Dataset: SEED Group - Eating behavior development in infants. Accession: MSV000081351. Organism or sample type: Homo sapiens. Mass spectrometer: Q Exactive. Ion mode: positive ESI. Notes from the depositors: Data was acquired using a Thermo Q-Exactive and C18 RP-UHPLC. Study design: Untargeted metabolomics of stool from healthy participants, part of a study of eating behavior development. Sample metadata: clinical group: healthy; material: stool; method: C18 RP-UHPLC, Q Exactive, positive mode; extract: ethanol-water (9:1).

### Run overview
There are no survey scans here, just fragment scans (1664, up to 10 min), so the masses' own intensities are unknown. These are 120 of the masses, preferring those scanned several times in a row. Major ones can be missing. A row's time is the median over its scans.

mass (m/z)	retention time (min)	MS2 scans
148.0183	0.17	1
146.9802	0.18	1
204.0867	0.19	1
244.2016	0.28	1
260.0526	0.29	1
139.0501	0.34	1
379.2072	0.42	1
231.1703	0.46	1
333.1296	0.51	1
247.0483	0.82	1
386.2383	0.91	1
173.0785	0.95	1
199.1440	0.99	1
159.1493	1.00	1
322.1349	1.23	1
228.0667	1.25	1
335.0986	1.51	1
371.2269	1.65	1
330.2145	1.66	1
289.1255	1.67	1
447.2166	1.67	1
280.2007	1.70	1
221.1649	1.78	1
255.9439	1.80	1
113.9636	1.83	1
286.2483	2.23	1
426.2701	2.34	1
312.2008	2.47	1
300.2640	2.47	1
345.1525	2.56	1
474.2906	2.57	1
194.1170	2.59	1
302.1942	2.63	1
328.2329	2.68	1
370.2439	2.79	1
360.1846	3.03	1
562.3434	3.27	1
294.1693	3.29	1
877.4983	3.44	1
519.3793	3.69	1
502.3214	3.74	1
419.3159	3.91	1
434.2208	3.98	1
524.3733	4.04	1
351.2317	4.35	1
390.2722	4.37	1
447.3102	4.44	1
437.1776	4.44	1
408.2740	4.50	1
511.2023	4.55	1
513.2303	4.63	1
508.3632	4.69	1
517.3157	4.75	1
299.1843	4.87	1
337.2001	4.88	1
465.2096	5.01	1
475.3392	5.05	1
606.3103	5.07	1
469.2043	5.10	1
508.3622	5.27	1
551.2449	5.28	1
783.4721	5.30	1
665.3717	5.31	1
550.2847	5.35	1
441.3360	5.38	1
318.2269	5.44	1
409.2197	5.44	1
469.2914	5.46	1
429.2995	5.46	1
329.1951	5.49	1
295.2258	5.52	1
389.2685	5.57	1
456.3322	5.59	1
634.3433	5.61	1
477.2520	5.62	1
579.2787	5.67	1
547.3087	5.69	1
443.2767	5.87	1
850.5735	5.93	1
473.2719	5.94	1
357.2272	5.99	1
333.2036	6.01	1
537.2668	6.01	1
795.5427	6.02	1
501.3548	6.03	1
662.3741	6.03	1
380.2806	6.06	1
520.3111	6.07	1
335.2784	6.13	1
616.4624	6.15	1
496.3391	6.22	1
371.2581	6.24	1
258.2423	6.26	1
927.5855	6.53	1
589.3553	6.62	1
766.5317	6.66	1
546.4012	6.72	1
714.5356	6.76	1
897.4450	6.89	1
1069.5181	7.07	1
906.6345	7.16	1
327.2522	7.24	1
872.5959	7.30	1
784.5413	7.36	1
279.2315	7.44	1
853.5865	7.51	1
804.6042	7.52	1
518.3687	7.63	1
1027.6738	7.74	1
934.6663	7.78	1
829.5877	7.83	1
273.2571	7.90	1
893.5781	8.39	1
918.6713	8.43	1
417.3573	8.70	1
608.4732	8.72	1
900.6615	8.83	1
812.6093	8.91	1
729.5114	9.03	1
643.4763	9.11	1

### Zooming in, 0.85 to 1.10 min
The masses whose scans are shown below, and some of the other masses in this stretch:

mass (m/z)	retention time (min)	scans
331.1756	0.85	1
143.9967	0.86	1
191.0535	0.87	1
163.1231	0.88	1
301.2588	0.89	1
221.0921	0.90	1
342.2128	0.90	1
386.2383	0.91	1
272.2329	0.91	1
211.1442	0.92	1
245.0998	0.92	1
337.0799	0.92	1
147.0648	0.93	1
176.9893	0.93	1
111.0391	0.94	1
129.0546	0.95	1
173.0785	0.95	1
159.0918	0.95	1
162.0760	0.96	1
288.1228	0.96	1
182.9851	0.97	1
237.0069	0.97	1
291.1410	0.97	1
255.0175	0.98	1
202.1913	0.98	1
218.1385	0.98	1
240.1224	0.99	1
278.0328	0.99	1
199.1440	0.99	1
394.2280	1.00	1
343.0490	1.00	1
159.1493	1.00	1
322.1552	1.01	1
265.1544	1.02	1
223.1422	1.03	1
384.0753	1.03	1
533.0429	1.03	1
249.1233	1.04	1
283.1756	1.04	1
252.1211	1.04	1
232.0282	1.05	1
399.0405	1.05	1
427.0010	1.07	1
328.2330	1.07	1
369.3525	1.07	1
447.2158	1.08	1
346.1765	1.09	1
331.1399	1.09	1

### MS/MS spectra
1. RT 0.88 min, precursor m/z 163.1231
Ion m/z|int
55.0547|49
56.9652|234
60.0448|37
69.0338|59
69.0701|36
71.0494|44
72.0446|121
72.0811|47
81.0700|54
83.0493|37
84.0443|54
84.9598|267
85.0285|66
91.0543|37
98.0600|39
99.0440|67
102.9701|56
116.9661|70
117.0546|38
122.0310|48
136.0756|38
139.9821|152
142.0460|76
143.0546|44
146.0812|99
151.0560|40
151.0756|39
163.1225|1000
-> Ion formula probably C10H15N2+. May be an in-source fragment.

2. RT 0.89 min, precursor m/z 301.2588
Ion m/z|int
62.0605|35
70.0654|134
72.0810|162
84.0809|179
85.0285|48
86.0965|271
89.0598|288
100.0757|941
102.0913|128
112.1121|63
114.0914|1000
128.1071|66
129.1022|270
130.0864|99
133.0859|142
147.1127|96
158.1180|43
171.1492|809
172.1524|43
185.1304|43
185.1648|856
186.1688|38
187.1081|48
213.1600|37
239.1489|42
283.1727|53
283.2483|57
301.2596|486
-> Likely formula C15H32N4O2 ([M+H]+, ion C15H33N4O2+). Estimated probability 0.92.
Peaks:
  m/z 70.0654 C4H8N+
  m/z 72.0810 C4H10N+
  m/z 84.0809 C5H10N+
  m/z 85.0285 C4H5O2+
  m/z 86.0965 C5H12N+
  m/z 100.0757 C5H10NO+
  m/z 102.0913 C5H12NO+
  m/z 112.1121 C7H14N+
  m/z 114.0914 C6H12NO+
  m/z 128.1071 C7H14NO+
  m/z 129.1022 C6H13N2O+
  m/z 130.0864 C6H12NO2+
  m/z 147.1127 C6H15N2O2+
  m/z 158.1180 C8H16NO2+
  m/z 171.1492 C9H19N2O+
  m/z 185.1648 C10H21N2O+
  m/z 283.2483 C15H31N4O+ (H2O lost)
  m/z 301.2596 C15H33N4O2+ (precursor)

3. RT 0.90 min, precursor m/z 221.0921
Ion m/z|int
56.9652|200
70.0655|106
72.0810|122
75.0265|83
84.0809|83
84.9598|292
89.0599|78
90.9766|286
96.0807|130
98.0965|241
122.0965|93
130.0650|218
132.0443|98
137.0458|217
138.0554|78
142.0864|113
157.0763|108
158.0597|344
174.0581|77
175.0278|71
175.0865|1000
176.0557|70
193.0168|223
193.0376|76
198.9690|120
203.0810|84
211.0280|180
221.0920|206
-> Likely formula C11H12N2O3 ([M+H]+, ion C11H13N2O3+).

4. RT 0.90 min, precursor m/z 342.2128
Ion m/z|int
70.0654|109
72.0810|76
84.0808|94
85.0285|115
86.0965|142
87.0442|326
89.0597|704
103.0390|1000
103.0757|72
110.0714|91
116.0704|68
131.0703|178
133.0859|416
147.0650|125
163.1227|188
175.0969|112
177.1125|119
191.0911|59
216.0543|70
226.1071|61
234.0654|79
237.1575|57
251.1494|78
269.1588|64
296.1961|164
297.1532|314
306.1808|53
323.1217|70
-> Likely formula C14H28O8 ([M+NH4]+, ion C14H32NO8+). A better scan would help confirm this. Estimated probability 0.70.
Peaks:
  m/z 85.0285 C4H5O2+
  m/z 87.0442 C4H7O2+
  m/z 89.0597 C4H9O2+
  m/z 103.0390 C4H7O3+
  m/z 103.0757 C5H11O2+
  m/z 131.0703 C6H11O3+
  m/z 147.0650 C6H11O4+
  m/z 175.0969 C8H15O4+
  m/z 177.1125 C8H17O4+
  m/z 226.1071 C11H16NO4+
  m/z 251.1494 C11H23O6+ (C3H9NO2 lost)
  m/z 269.1588 C11H25O7+ (C3H7NO lost)
  m/z 297.1532 C12H25O8+ (C2H7N lost)

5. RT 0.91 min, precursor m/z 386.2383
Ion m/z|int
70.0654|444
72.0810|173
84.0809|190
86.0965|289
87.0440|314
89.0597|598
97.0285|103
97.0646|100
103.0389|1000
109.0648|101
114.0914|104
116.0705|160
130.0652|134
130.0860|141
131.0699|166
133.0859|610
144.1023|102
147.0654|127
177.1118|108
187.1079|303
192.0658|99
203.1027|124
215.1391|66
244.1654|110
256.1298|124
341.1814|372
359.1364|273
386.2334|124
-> The ion is C16H36NO9+. A better scan would help confirm this. Estimated probability 0.92.
Peaks:
  m/z 87.0440 C4H7O2+
  m/z 89.0597 C4H9O2+
  m/z 97.0285 C5H5O2+
  m/z 97.0646 C6H9O+
  m/z 103.0389 C4H7O3+
  m/z 109.0648 C7H9O+
  m/z 131.0699 C6H11O3+
  m/z 147.0654 C6H11O4+
  m/z 177.1118 C8H17O4+
  m/z 192.0658 C10H10NO3+
  m/z 256.1298 C13H20O5+•
  m/z 341.1814 C14H29O9+ (C2H7N lost)

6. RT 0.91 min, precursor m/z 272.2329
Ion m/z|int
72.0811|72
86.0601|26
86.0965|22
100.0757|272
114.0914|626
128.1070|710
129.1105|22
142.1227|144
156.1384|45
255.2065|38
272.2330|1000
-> The ion is C14H30N3O2+. Estimated probability 0.98.
Peaks:
  m/z 72.0811 C4H10N+
  m/z 100.0757 C5H10NO+
  m/z 114.0914 C6H12NO+
  m/z 128.1070 C7H14NO+
  m/z 142.1227 C8H16NO+
  m/z 156.1384 C9H18NO+
  m/z 255.2065 C14H27N2O2+ (NH3 lost)
  m/z 272.2330 C14H30N3O2+ (precursor)

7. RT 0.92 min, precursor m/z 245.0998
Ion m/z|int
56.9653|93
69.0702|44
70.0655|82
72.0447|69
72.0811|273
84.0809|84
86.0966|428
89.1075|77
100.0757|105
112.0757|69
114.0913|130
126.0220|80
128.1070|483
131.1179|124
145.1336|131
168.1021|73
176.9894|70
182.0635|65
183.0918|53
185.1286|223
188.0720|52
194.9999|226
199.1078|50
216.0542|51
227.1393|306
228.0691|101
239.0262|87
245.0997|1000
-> By mass alone: 114.0913 C6H12NO+, 112.0757 C6H10NO+, 100.0757 C5H10NO+, 89.1075 C4H13N2+, 86.0966 C5H12N+, 84.0809 C5H10N+, 72.0811 C4H10N+, 72.0447 C3H6NO+, 70.0655 C4H8N+, 69.0702 C5H9+. No formula scored well. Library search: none.

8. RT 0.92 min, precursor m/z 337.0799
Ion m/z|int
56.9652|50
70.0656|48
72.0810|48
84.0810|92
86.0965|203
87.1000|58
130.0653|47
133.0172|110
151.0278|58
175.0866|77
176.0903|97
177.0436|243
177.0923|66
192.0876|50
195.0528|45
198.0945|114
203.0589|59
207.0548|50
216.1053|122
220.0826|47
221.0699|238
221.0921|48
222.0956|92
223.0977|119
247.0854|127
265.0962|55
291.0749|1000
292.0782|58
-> Reads as metal adduct ion. Estimated probability 0.57.

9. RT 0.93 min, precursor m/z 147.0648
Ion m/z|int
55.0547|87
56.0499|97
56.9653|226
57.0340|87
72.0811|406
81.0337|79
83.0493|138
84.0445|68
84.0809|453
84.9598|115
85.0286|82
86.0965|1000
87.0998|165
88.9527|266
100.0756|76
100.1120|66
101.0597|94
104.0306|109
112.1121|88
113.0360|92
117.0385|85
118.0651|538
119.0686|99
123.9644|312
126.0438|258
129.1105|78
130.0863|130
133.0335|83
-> Neutral losses: CH2O2 + H2O to 83.0493. By mass alone: 101.0597 C5H9O2+, 85.0286 C4H5O2+, 84.0809 C5H10N+, 84.0445 C4H6NO+, 83.0493 C5H7O+, 81.0337 C5H5O+, 57.0340 C3H5O+, 56.0499 C3H6N+, 55.0547 C4H7+. No formula scored well. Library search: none.

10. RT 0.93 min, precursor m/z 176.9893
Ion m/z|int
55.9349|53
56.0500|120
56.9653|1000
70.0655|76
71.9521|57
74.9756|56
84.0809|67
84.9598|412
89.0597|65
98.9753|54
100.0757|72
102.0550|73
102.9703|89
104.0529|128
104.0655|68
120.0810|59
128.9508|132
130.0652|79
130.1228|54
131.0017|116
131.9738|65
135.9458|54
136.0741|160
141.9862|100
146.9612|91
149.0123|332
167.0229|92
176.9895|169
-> Likely calcium adduct ion: CaC4H9O3S+. Estimated probability 0.70.

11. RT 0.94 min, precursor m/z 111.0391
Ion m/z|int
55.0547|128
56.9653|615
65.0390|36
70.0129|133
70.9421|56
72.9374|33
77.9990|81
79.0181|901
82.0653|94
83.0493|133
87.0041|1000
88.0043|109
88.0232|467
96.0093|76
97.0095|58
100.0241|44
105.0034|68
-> No formula scored well. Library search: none.

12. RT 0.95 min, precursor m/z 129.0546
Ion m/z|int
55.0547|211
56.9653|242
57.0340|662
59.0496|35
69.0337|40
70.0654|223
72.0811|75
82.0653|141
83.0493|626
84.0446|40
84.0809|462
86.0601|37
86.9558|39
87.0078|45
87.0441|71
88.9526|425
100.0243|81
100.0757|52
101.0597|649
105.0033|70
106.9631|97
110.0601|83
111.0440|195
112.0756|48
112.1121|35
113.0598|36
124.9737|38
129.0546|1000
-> Neutral losses: H2O to 111.0440, CO to 101.0597, CH2O2 to 83.0493, C2H2O3 to 55.0547. By mass alone: 113.0598 C6H9O2+, 111.0440 C6H7O2+, 101.0597 C5H9O2+, 87.0441 C4H7O2+, 87.0078 C3H3O3+, 84.0446 C4H6NO+, 83.0493 C5H7O+, 69.0337 C4H5O+, 59.0496 C3H7O+, 57.0340 C3H5O+, 55.0547 C4H7+. No formula scored well. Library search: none.

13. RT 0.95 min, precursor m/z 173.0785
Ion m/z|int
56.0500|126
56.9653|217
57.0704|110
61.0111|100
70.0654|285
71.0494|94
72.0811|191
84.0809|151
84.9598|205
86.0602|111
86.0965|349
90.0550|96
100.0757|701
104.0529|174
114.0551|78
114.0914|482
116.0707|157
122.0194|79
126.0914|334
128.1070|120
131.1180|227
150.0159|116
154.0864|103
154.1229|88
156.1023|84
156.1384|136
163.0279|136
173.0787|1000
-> By mass alone: 116.0707 C5H10NO2+, 114.0551 C5H8NO2+, 100.0757 C5H10NO+, 70.0654 C4H8N+, 57.0704 C4H9+, 56.0500 C3H6N+. No formula scored well. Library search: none.

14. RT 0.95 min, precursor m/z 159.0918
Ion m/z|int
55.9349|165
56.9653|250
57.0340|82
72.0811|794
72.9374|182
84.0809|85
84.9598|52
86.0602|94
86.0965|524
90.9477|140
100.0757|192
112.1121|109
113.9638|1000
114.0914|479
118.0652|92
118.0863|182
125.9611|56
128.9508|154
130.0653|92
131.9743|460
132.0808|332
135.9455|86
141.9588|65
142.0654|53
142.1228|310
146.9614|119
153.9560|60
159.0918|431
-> Ion formula probably C10H11N2+. Much of the strong signal is not assigned to this ion.

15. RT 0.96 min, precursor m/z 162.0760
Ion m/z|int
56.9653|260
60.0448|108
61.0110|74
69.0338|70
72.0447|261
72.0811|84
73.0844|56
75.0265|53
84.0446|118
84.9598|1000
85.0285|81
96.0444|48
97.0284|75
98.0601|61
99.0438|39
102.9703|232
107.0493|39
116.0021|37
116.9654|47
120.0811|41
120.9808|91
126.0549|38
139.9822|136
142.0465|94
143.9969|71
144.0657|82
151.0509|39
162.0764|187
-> The ion is C6H12NO4+.

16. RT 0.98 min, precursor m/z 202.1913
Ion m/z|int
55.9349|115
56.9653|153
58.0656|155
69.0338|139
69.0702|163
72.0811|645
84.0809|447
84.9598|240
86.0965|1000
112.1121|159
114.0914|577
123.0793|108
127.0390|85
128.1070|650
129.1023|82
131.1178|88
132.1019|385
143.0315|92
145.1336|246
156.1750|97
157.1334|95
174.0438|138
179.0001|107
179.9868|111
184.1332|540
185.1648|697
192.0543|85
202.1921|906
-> Likely formula C10H23N3O ([M+H]+, ion C10H24N3O+). Estimated probability 0.93.
Structure candidates for C10H23N3O [M+H]+, most likely first:
  N-[4-(4-aminobutylamino)butyl]acetamide, CC(=O)NCCCCNCCCCN (0.11)
  N-[3-(4-aminobutylamino)propyl]propanamide, CCC(=O)NCCCNCCCCN (in silico) (0.03)
  something else (0.86)
Peaks:
  m/z 58.0656 C3H8N+
  m/z 69.0338 C4H5O+
  m/z 69.0702 C5H9+
  m/z 72.0811 C4H10N+
  m/z 84.0809 C5H10N+
  m/z 86.0965 C5H12N+
  m/z 112.1121 C7H14N+ (C3H10N2O lost)
  m/z 114.0914 C6H12NO+ (C4H12N2 lost)
  m/z 128.1070 C7H14NO+ (C3H10N2 lost)
  m/z 129.1023 C6H13N2O+ (C4H11N lost)
  m/z 131.1178 C6H15N2O+ (C4H9N lost)
  m/z 145.1336 C7H17N2O+ (C3H7N lost)
  m/z 157.1334 C8H17N2O+ (C2H7N lost)
  m/z 185.1648 C10H21N2O+ (NH3 lost)
  m/z 202.1921 C10H24N3O+ (precursor)

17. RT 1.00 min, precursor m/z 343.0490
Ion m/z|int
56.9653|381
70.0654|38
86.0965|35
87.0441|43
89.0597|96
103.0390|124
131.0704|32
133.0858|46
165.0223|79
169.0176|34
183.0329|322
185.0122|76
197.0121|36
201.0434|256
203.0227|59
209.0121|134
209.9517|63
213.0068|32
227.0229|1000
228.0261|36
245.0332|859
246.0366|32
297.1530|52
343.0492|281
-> Reads as metal adduct ion. Estimated probability 0.50.

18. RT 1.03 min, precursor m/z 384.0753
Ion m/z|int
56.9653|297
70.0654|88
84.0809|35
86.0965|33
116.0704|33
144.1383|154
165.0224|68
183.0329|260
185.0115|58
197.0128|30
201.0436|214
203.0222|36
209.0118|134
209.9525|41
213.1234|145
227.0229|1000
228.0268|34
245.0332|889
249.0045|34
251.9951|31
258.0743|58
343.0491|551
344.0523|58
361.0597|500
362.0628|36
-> By mass alone: 144.1383 C8H18NO+, 70.0654 C4H8N+. Candidate ion formulas, none certain: C16H18NO8S+, score 0.37. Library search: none.

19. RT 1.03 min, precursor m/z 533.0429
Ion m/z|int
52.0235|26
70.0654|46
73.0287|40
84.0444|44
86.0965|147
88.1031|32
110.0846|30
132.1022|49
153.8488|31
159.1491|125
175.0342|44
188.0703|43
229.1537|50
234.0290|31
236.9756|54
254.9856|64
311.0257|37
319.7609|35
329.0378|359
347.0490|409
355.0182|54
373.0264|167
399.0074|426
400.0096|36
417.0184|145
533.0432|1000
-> By mass alone: 159.1491 C8H19N2O+, 132.1022 C6H14NO2+, 86.0965 C5H12N+, 84.0444 C4H6NO+, 73.0287 C3H5O2+, 70.0654 C4H8N+. No formula scored well. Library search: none.

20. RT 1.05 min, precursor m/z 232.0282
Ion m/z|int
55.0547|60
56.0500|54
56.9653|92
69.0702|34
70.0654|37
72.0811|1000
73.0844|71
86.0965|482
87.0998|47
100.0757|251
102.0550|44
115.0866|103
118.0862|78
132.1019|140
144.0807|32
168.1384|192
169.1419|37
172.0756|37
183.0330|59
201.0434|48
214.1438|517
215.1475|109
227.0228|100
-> By mass alone: 56.0500 C3H6N+, 55.0547 C4H7+. No formula scored well. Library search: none.

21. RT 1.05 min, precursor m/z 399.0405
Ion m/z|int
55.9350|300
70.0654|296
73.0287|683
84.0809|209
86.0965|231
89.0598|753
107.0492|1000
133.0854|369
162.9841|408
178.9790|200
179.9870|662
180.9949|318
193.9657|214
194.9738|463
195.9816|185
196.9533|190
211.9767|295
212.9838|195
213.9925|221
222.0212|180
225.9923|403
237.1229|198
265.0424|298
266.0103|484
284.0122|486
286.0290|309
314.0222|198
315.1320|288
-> Likely iron adduct ion: FeC18H17NO6+. Estimated probability 0.69.

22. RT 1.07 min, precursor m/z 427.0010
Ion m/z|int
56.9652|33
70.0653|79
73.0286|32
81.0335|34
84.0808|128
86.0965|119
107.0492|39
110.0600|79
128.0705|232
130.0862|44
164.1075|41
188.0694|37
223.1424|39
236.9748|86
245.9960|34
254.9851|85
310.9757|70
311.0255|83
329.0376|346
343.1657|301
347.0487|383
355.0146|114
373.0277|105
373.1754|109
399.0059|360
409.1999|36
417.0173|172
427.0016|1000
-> Neutral losses: CO to 399.0059. By mass alone: 164.1075 C10H14NO+, 130.0862 C6H12NO2+, 110.0600 C6H8NO+, 107.0492 C7H7O+, 86.0965 C5H12N+, 84.0808 C5H10N+, 81.0335 C5H5O+, 73.0286 C3H5O2+, 70.0653 C4H8N+. No formula scored well. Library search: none.

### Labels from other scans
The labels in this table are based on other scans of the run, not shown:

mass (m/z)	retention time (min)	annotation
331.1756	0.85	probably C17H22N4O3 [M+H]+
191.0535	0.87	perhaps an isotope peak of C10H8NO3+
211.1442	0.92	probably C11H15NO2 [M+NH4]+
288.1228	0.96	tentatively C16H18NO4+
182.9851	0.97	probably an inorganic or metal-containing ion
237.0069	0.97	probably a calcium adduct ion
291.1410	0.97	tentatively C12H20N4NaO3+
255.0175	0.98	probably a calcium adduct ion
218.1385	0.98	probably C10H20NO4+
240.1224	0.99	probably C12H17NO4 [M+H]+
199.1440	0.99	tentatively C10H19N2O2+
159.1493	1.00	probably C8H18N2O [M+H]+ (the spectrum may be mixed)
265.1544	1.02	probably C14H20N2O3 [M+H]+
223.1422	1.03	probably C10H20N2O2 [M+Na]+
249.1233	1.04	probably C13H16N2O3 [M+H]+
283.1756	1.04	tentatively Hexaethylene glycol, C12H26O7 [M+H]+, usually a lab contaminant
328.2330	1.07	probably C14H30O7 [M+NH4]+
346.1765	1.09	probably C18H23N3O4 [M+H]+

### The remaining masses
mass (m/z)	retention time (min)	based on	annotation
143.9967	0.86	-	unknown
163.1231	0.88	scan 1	tentatively C10H15N2+
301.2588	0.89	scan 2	probably C15H32N4O2 [M+H]+
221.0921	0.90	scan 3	probably C11H12N2O3 [M+H]+
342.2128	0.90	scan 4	probably C14H28O8 [M+NH4]+
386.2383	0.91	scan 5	probably C16H36NO9+
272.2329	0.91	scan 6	C14H30N3O2+
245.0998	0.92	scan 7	unknown
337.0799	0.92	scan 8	probably a metal adduct ion
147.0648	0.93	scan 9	unknown
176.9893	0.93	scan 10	probably a calcium adduct ion
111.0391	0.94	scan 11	unknown
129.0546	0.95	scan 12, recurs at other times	unknown (perhaps background, or a peak's tail)
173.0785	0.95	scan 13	unknown
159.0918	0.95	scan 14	tentatively C10H11N2+ (the spectrum may be mixed)
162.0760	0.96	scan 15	probably C6H12NO4+
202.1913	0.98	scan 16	probably C10H23N3O [M+H]+
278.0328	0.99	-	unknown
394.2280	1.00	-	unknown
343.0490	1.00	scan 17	probably a metal adduct ion
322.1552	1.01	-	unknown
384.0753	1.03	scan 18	unknown
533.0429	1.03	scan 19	unknown
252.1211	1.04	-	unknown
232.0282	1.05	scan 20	unknown
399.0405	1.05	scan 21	probably an iron adduct ion
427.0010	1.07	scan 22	unknown
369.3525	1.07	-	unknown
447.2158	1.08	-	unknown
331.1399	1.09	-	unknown